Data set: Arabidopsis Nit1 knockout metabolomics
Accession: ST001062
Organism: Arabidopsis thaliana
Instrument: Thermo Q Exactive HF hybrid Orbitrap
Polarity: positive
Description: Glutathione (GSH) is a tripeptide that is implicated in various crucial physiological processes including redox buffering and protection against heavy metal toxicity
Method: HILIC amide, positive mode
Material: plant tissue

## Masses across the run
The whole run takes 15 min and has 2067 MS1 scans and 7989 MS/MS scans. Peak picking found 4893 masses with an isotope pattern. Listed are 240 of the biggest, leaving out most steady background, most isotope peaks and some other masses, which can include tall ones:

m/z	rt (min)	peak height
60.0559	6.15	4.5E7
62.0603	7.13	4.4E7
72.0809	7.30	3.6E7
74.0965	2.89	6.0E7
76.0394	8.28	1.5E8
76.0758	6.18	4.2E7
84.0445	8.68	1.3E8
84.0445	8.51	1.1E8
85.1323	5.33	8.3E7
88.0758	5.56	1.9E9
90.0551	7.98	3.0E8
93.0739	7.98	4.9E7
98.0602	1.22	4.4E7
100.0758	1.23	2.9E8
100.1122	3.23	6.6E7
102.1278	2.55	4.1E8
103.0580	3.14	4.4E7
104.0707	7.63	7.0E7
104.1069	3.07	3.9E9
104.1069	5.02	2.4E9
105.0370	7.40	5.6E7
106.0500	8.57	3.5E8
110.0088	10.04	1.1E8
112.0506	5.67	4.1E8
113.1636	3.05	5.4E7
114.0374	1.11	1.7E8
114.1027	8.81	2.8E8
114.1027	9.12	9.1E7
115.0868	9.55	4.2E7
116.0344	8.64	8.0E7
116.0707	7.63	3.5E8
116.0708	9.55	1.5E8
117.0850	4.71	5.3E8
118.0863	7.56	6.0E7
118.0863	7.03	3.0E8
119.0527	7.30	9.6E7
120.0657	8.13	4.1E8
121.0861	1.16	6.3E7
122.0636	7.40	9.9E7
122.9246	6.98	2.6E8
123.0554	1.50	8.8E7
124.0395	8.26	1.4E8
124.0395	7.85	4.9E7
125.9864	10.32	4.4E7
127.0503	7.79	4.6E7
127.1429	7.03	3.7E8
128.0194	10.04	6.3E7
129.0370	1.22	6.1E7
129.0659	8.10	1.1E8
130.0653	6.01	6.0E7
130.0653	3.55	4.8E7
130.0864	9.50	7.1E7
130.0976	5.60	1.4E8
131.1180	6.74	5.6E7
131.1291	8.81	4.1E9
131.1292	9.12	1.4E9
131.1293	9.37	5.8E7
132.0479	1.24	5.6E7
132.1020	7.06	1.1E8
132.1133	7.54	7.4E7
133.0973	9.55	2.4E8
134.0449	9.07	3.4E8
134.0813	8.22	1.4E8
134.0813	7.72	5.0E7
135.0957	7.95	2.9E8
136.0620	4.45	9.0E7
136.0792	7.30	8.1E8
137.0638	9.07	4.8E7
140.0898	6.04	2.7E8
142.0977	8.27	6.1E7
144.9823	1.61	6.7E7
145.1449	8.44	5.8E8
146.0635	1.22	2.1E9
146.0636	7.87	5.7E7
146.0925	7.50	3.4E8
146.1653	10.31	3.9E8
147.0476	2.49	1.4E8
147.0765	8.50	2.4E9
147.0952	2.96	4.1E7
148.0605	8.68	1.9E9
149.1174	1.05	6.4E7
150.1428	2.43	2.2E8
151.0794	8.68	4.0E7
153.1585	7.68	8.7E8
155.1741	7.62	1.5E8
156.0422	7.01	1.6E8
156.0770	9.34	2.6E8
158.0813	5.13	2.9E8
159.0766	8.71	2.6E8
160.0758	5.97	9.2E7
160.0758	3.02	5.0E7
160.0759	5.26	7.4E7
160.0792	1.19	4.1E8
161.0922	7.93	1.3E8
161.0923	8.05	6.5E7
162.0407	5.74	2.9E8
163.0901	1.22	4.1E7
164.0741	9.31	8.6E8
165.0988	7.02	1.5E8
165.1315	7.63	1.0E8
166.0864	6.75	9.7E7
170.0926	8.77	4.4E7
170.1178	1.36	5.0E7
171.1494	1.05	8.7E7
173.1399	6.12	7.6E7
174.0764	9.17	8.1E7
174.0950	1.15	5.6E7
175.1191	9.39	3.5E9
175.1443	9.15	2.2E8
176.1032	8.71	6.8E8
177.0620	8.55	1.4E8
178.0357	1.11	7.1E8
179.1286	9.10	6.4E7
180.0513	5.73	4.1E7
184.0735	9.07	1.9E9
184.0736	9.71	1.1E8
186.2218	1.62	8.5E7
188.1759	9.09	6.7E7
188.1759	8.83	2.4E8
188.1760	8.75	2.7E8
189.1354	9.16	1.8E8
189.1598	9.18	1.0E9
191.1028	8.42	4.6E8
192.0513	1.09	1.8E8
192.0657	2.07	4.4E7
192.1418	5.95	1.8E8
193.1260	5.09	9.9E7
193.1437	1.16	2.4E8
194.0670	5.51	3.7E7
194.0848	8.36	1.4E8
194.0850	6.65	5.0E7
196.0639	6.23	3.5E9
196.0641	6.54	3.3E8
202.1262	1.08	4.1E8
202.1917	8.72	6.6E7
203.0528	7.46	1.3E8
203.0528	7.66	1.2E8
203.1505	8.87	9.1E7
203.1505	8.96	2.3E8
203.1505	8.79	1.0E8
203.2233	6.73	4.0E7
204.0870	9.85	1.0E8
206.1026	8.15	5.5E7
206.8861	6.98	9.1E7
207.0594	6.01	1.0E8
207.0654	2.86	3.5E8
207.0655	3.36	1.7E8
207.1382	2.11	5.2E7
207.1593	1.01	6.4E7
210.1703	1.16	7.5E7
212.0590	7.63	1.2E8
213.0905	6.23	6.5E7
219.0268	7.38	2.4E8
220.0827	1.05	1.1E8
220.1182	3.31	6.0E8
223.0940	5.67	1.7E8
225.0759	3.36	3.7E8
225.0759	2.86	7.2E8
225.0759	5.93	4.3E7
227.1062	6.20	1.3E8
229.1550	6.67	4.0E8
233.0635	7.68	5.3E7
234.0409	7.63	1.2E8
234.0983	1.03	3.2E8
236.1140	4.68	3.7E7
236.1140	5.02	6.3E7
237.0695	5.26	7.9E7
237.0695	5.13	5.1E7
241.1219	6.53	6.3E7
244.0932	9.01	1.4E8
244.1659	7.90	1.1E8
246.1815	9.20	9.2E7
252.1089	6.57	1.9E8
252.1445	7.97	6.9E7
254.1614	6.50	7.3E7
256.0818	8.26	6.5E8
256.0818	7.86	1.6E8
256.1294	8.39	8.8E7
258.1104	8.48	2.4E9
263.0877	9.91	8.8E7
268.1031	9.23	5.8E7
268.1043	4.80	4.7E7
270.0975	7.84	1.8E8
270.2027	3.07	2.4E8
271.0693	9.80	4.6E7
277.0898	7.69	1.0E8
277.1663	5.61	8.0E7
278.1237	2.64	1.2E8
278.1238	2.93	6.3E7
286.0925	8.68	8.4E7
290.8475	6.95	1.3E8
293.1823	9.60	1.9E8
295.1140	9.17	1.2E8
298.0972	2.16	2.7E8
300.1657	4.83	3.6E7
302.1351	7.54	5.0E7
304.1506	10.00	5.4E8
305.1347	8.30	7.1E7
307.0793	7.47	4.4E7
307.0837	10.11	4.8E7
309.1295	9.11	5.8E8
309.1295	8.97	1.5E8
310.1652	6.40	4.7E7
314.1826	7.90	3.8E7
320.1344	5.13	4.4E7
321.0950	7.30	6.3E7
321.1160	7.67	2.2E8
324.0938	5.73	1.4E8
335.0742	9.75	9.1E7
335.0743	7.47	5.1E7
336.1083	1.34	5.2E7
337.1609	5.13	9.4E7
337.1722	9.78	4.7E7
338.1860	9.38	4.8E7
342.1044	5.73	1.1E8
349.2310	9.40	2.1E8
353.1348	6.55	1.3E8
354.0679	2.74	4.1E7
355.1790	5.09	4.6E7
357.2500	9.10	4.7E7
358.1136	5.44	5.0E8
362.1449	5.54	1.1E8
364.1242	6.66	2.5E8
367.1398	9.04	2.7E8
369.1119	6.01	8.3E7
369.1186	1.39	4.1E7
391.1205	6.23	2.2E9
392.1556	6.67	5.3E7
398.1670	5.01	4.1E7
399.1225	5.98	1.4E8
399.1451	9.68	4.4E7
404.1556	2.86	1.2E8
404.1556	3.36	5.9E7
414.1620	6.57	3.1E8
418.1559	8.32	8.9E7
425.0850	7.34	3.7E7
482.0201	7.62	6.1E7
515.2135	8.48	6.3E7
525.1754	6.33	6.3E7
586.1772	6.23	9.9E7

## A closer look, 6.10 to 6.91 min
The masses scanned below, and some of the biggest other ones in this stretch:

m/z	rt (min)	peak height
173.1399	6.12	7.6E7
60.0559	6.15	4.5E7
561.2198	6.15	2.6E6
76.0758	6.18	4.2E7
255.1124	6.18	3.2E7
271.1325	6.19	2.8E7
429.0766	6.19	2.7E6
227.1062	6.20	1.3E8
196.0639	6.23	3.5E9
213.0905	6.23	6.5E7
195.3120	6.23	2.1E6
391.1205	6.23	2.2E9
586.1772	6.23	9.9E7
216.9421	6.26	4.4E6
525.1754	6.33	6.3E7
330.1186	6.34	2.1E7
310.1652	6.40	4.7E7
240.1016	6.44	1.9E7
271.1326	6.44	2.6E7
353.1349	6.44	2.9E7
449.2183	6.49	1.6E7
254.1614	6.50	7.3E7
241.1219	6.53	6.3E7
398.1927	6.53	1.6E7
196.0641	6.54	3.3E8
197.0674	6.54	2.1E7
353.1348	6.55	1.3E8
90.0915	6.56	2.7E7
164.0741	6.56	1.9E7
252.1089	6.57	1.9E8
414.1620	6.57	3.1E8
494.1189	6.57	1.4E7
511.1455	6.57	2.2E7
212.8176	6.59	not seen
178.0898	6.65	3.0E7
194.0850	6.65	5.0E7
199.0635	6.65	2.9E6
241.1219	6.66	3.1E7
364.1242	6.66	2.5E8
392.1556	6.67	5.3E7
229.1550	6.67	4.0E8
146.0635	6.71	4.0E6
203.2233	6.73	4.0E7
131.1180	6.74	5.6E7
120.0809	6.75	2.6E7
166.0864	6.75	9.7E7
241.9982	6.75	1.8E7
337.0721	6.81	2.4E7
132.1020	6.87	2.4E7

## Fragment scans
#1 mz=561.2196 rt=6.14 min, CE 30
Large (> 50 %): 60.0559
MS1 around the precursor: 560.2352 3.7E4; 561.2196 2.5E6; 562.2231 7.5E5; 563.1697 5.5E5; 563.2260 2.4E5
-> Tentative composition C26H33N4O10+. (p = 0.62)

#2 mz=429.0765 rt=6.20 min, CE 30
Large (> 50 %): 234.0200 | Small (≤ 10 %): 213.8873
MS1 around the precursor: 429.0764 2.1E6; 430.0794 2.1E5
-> Tentative composition C12H26KN2O8S2+. This ion alone may not settle the call. (p = 0.78).
Peak formulas, by exact mass:
234.0200 = C6H13KNO4S+

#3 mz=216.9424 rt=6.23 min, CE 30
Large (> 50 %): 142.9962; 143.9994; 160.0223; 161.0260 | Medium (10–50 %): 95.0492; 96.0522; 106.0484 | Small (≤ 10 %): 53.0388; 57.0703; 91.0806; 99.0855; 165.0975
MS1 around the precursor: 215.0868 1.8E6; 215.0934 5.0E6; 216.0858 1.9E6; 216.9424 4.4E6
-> No confident formula. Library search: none.

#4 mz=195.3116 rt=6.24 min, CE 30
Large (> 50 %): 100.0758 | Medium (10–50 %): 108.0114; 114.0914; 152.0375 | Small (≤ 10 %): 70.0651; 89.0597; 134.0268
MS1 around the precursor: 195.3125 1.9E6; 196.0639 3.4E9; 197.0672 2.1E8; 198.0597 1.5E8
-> No confident formula. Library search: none.

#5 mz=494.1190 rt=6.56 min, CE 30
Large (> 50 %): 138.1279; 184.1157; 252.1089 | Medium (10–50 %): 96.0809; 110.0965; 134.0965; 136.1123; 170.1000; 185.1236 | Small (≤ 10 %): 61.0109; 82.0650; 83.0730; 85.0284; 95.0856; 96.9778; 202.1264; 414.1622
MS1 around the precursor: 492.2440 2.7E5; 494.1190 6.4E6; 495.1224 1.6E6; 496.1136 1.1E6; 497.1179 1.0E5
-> [M+H]+ of C16H31NO10S3, probably (Methylsulfinyl)octyl glucosinolate, C[S+]([O-])CCCCCCCCC(=NOS(=O)(=O)O)SC1OC(CO)C(O)C(O)C1O. (p = 0.81).
Candidates for C16H31NO10S3 [M+H]+, with the chance of each:
(Methylsulfinyl)octyl glucosinolate, C[S+]([O-])CCCCCCCCC(=NOS(=O)(=O)O)SC1OC(CO)C(O)C(O)C1O (0.81)
other (0.19)
Peak formulas, by exact mass:
61.0109 = C2H5S+
96.0809 = C6H10N+
96.9778 = CH5OS2+
110.0965 = C7H12N+
134.0965 = C9H12N+
136.1123 = C9H14N+
138.1279 = C9H16N+
170.1000 = C9H16NS+
184.1157 = C10H18NS+
202.1264 = C10H20NOS+

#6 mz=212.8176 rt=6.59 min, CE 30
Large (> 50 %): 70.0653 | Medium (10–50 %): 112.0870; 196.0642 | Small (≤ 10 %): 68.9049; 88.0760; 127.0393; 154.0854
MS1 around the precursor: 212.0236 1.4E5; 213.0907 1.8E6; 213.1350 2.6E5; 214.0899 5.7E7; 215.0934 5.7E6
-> No confident formula. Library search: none.

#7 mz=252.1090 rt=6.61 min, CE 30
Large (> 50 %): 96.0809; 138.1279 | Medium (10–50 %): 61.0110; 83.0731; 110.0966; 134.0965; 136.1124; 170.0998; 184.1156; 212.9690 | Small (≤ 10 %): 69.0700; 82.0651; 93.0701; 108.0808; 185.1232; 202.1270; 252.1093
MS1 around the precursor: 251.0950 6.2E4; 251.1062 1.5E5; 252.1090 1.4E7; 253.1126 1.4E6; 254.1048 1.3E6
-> Tentative composition C10H22NO2S2+. This ion alone may not settle the call. (p = 0.86).
Peak formulas, by exact mass:
61.0110 = C2H5S+
69.0700 = C5H9+
82.0651 = C5H8N+
93.0701 = C7H9+
96.0809 = C6H10N+
110.0966 = C7H12N+
134.0965 = C9H12N+
136.1124 = C9H14N+
138.1279 = C9H16N+
170.0998 = C9H16NS+
184.1156 = C10H18NS+
252.1093 = C10H22NO2S2+ (precursor)

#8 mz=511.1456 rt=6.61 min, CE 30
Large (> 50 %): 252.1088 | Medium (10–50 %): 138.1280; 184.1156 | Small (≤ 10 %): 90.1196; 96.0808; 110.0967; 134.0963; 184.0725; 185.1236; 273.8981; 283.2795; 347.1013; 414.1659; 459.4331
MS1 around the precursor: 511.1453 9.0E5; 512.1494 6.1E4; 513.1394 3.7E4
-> Appears at about the same time as scan 5, and the two masses fit one molecule, C16H31NO10S3, as [M+H]+ there and [M+NH4]+ here. Tentatively (Methylsulfinyl)octyl glucosinolate, C[S+]([O-])CCCCCCCCC(=NOS(=O)(=O)O)SC1OC(CO)C(O)C(O)C1O (C16H31NO10S3, [M+NH4]+). (p = 0.64). Class: Organooxygen compounds.
Candidates for C16H31NO10S3 [M+NH4]+, with the chance of each:
(Methylsulfinyl)octyl glucosinolate, C[S+]([O-])CCCCCCCCC(=NOS(=O)(=O)O)SC1OC(CO)C(O)C(O)C1O (0.64)
other (0.36)
Peak formulas, by exact mass:
96.0808 = C6H10N+
110.0967 = C7H12N+
134.0963 = C9H12N+
138.1280 = C9H16N+
184.1156 = C10H18NS+

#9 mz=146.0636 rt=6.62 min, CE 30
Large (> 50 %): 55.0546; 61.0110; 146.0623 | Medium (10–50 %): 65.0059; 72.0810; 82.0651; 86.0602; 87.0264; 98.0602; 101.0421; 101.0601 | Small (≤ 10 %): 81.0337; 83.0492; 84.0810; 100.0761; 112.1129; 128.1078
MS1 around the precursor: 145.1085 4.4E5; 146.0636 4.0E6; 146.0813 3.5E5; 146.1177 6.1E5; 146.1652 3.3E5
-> Tentatively 5-methylsulfinylpentyl nitrile, C[S+]([O-])CCCCC#N (C6H11NOS, [M+H]+). (p = 0.63).
Candidates for C6H11NOS [M+H]+, with the chance of each:
5-methylsulfinylpentyl nitrile, C[S+]([O-])CCCCC#N (0.63)
other (0.37)
Peak formulas, by exact mass:
55.0546 = C4H7+
61.0110 = C2H5S+
65.0059 = CH5OS+
72.0810 = C4H10N+
81.0337 = C5H5O+
82.0651 = C5H8N+
83.0492 = C5H7O+
84.0810 = C5H10N+
86.0602 = C4H8NO+
87.0264 = C4H7S+
98.0602 = C5H8NO+
100.0761 = C5H10NO+
101.0421 = C5H9S+
146.0623 = C6H12NOS+ (precursor)

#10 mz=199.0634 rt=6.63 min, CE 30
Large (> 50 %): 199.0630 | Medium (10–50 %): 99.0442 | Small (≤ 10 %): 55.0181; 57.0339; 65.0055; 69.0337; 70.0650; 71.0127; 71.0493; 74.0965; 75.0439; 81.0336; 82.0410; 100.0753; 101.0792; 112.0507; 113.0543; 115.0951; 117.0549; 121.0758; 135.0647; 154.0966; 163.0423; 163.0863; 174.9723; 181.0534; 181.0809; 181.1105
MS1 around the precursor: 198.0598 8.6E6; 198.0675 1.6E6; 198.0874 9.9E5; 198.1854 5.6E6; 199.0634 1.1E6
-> Neutral losses: H2O to 181.0534. Small ions: 163.0863 C9H11N2O+, 112.0507 C4H6N3O+, 81.0336 C5H5O+, 71.0493 C4H7O+, 70.0650 C4H8N+, 69.0337 C4H5O+, 57.0339 C3H5O+. Candidate ion formulas, none certain: C8H12N2O2P+, score 0.09. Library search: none. The spectrum may be mixed.

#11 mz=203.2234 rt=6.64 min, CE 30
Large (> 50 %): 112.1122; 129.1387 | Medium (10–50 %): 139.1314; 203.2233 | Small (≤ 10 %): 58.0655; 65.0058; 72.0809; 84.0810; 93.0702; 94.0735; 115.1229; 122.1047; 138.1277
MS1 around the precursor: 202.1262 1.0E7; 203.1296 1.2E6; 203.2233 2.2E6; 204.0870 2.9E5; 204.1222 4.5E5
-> C10H27N4+; most likely C10H26N4 as [M+H]+. No structure assigned. (p = 0.97).
Peak formulas, by exact mass:
58.0655 = C3H8N+
72.0809 = C4H10N+
84.0810 = C5H10N+
129.1387 = C7H17N2+
203.2233 = C10H27N4+ (precursor)

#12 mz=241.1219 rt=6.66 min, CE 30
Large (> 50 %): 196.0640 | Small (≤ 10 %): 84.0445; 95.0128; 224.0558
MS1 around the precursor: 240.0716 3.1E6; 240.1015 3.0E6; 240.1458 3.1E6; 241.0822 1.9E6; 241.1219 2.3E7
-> Composition C8H21N2O4S+; not identified further. This scan alone may not settle the call. (p = 0.92).
Peak formulas, by exact mass:
95.0128 = C5H3O2+
196.0640 = C6H14NO4S+

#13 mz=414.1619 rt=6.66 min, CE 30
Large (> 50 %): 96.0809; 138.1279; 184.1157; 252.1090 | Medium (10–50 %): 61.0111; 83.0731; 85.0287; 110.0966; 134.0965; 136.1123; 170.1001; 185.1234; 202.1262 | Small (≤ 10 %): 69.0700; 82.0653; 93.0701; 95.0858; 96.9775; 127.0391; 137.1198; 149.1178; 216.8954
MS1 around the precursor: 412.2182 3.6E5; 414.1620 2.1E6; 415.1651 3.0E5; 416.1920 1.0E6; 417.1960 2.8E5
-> C16H32NO7S2+; most likely C16H31NO7S2 as [M+H]+. No structure assigned. (p = 0.76). Class: Organooxygen compounds.
Candidates for C16H31NO7S2 [M+H]+, with the chance of each:
CS(=O)CCCCCCCCC(=NO)SC1OC(CO)C(O)C(O)C1O (0.15)
other (0.85)
Peak formulas, by exact mass:
61.0111 = C2H5S+
85.0287 = C4H5O2+
95.0858 = C7H11+
96.0809 = C6H10N+
96.9775 = CH5OS2+
110.0966 = C7H12N+
134.0965 = C9H12N+
136.1123 = C9H14N+
138.1279 = C9H16N+
149.1178 = C7H17O3+
170.1001 = C9H16NS+
184.1157 = C10H18NS+
202.1262 = C10H20NOS+
252.1090 = C10H22NO2S2+

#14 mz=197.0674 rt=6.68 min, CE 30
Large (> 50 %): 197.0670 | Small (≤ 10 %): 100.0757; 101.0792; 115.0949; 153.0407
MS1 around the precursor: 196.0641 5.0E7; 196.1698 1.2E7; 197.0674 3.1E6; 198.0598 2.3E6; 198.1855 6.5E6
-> Composition C6H14NO4S+; not identified further. The selected precursor is its M+1 isotope peak.

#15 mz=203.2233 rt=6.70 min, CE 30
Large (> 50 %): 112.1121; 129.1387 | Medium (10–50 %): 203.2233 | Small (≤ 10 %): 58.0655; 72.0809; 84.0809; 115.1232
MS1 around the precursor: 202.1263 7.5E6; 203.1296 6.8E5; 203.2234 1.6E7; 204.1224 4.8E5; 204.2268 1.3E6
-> C10H27N4+; most likely C10H26N4 as [M+H]+. No structure assigned. (p = 0.99).
Peak formulas, by exact mass:
72.0809 = C4H10N+
84.0809 = C5H10N+
129.1387 = C7H17N2+
203.2233 = C10H27N4+ (precursor)

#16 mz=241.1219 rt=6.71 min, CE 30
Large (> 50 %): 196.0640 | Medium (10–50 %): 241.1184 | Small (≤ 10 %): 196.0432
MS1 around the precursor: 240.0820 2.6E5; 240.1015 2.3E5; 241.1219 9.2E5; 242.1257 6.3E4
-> Composition C8H21N2O4S+; not identified further. This scan alone may not settle the call. (p = 0.92).
Peak formulas, by exact mass:
196.0640 = C6H14NO4S+

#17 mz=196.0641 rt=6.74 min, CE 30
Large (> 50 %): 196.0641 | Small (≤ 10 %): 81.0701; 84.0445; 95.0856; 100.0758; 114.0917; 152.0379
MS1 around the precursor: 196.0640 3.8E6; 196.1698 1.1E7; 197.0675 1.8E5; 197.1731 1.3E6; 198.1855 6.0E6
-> [M+H]+ of C6H13NO4S; probably MES, O=S(=O)(O)CCN1CCOCC1 or a near isomer. (p = 0.85) The spectrum may be mixed.
Candidates for C6H13NO4S [M+H]+, with the chance of each:
MES, O=S(=O)(O)CCN1CCOCC1 (0.46)
other (0.54)
Peak formulas, by exact mass:
81.0701 = C6H9+
84.0445 = C4H6NO+
100.0758 = C5H10NO+
114.0917 = C6H12NO+
152.0379 = C4H10NO3S+
196.0641 = C6H14NO4S+ (precursor)

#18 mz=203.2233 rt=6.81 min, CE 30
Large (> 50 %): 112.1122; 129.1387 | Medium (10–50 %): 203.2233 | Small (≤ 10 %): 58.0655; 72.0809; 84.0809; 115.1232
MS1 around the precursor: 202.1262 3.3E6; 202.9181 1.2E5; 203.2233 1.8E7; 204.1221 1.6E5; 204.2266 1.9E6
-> C10H27N4+; most likely C10H26N4 as [M+H]+. No structure assigned. (p = 0.99).
Peak formulas, by exact mass:
58.0655 = C3H8N+
72.0809 = C4H10N+
84.0809 = C5H10N+
129.1387 = C7H17N2+
203.2233 = C10H27N4+ (precursor)

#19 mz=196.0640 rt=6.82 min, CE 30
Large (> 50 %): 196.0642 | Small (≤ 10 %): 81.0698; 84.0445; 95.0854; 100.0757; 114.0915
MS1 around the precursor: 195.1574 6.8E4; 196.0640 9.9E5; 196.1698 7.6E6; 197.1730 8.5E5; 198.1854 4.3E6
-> [M+H]+ of C6H13NO4S; probably MES, O=S(=O)(O)CCN1CCOCC1 or a near isomer. (p = 0.88) The spectrum may be mixed.
Candidates for C6H13NO4S [M+H]+, with the chance of each:
MES, O=S(=O)(O)CCN1CCOCC1 (0.47)
other (0.53)
Peak formulas, by exact mass:
81.0698 = C6H9+
84.0445 = C4H6NO+
100.0757 = C5H10NO+
114.0915 = C6H12NO+
196.0642 = C6H14NO4S+ (precursor)

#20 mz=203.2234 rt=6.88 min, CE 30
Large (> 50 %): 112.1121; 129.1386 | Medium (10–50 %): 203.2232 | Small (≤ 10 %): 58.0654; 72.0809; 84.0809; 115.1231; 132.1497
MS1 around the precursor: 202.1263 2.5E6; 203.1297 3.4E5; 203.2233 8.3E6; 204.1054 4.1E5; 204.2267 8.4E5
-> C10H27N4+; most likely C10H26N4 as [M+H]+. No structure assigned. (p = 0.99). Class: Organonitrogen compounds.
Peak formulas, by exact mass:
58.0654 = C3H8N+
72.0809 = C4H10N+
84.0809 = C5H10N+
129.1386 = C7H17N2+
203.2232 = C10H27N4+ (precursor)

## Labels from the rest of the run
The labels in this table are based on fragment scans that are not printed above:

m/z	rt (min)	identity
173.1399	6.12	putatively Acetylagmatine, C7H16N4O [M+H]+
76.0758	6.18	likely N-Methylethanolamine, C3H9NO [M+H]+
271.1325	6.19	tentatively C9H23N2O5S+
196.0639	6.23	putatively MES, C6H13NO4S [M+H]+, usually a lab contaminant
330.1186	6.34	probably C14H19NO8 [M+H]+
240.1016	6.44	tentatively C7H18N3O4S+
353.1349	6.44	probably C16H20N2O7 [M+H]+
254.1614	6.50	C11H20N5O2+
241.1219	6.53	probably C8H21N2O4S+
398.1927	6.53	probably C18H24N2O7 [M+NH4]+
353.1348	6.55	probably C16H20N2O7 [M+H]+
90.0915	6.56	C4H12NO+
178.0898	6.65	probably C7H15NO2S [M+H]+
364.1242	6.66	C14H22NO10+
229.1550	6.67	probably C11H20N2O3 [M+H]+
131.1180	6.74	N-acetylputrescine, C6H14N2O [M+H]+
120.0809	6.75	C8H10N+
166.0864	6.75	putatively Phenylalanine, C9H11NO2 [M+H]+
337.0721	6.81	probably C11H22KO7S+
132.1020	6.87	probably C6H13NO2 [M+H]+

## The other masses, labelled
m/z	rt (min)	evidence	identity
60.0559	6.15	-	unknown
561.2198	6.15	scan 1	tentatively C26H33N4O10+
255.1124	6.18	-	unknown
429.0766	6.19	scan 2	tentatively C12H26KN2O8S2+
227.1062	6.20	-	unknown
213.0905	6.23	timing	probably [M+NH4]+ of the molecule that gives 196.0639 (putatively MES), usually a lab contaminant
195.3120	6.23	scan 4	unknown
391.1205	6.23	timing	probably [2M+H]+ of the molecule that gives 196.0639 (putatively MES), usually a lab contaminant
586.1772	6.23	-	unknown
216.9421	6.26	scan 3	unknown
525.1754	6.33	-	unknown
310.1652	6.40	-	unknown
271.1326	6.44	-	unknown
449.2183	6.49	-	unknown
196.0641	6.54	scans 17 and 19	likely MES or an isomer, C6H13NO4S [M+H]+ (the spectrum may be mixed), usually a lab contaminant
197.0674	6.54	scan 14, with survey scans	probably an isotope peak of 196.0641
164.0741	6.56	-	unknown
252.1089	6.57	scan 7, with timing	C10H22NO2S2+, probably an in-source fragment of the molecule that gives 414.1620 (C16H31NO7S2)
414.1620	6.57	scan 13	probably C16H31NO7S2 [M+H]+
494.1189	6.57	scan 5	likely (Methylsulfinyl)octyl glucosinolate, C16H31NO10S3 [M+H]+
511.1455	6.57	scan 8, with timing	probably [M+NH4]+ of the molecule that gives 494.1189 (likely (Methylsulfinyl)octyl glucosinolate)
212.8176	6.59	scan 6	unknown
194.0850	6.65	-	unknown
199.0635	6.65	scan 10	unknown
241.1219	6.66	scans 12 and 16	probably C8H21N2O4S+
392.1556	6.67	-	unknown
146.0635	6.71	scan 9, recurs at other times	tentatively 5-methylsulfinylpentyl nitrile, C6H11NOS [M+H]+ (perhaps background, or a peak's tail)
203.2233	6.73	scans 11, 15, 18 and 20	probably C10H26N4 [M+H]+
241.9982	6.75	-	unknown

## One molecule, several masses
- At 6.23 min, 3 masses probably come from one molecule, putatively MES (C6H13NO4S), usually a lab contaminant: 196.0639 [M+H]+, 213.0905 [M+NH4]+ and 391.1205 [2M+H]+.
- At 6.57 min, 2 masses probably come from one molecule, likely (Methylsulfinyl)octyl glucosinolate (C16H31NO10S3): 494.1189 [M+H]+ and 511.1455 [M+NH4]+.
- At 6.57 min, 2 masses probably come from one molecule, C16H31NO7S2: 414.1620 [M+H]+ and 252.1089 fragment.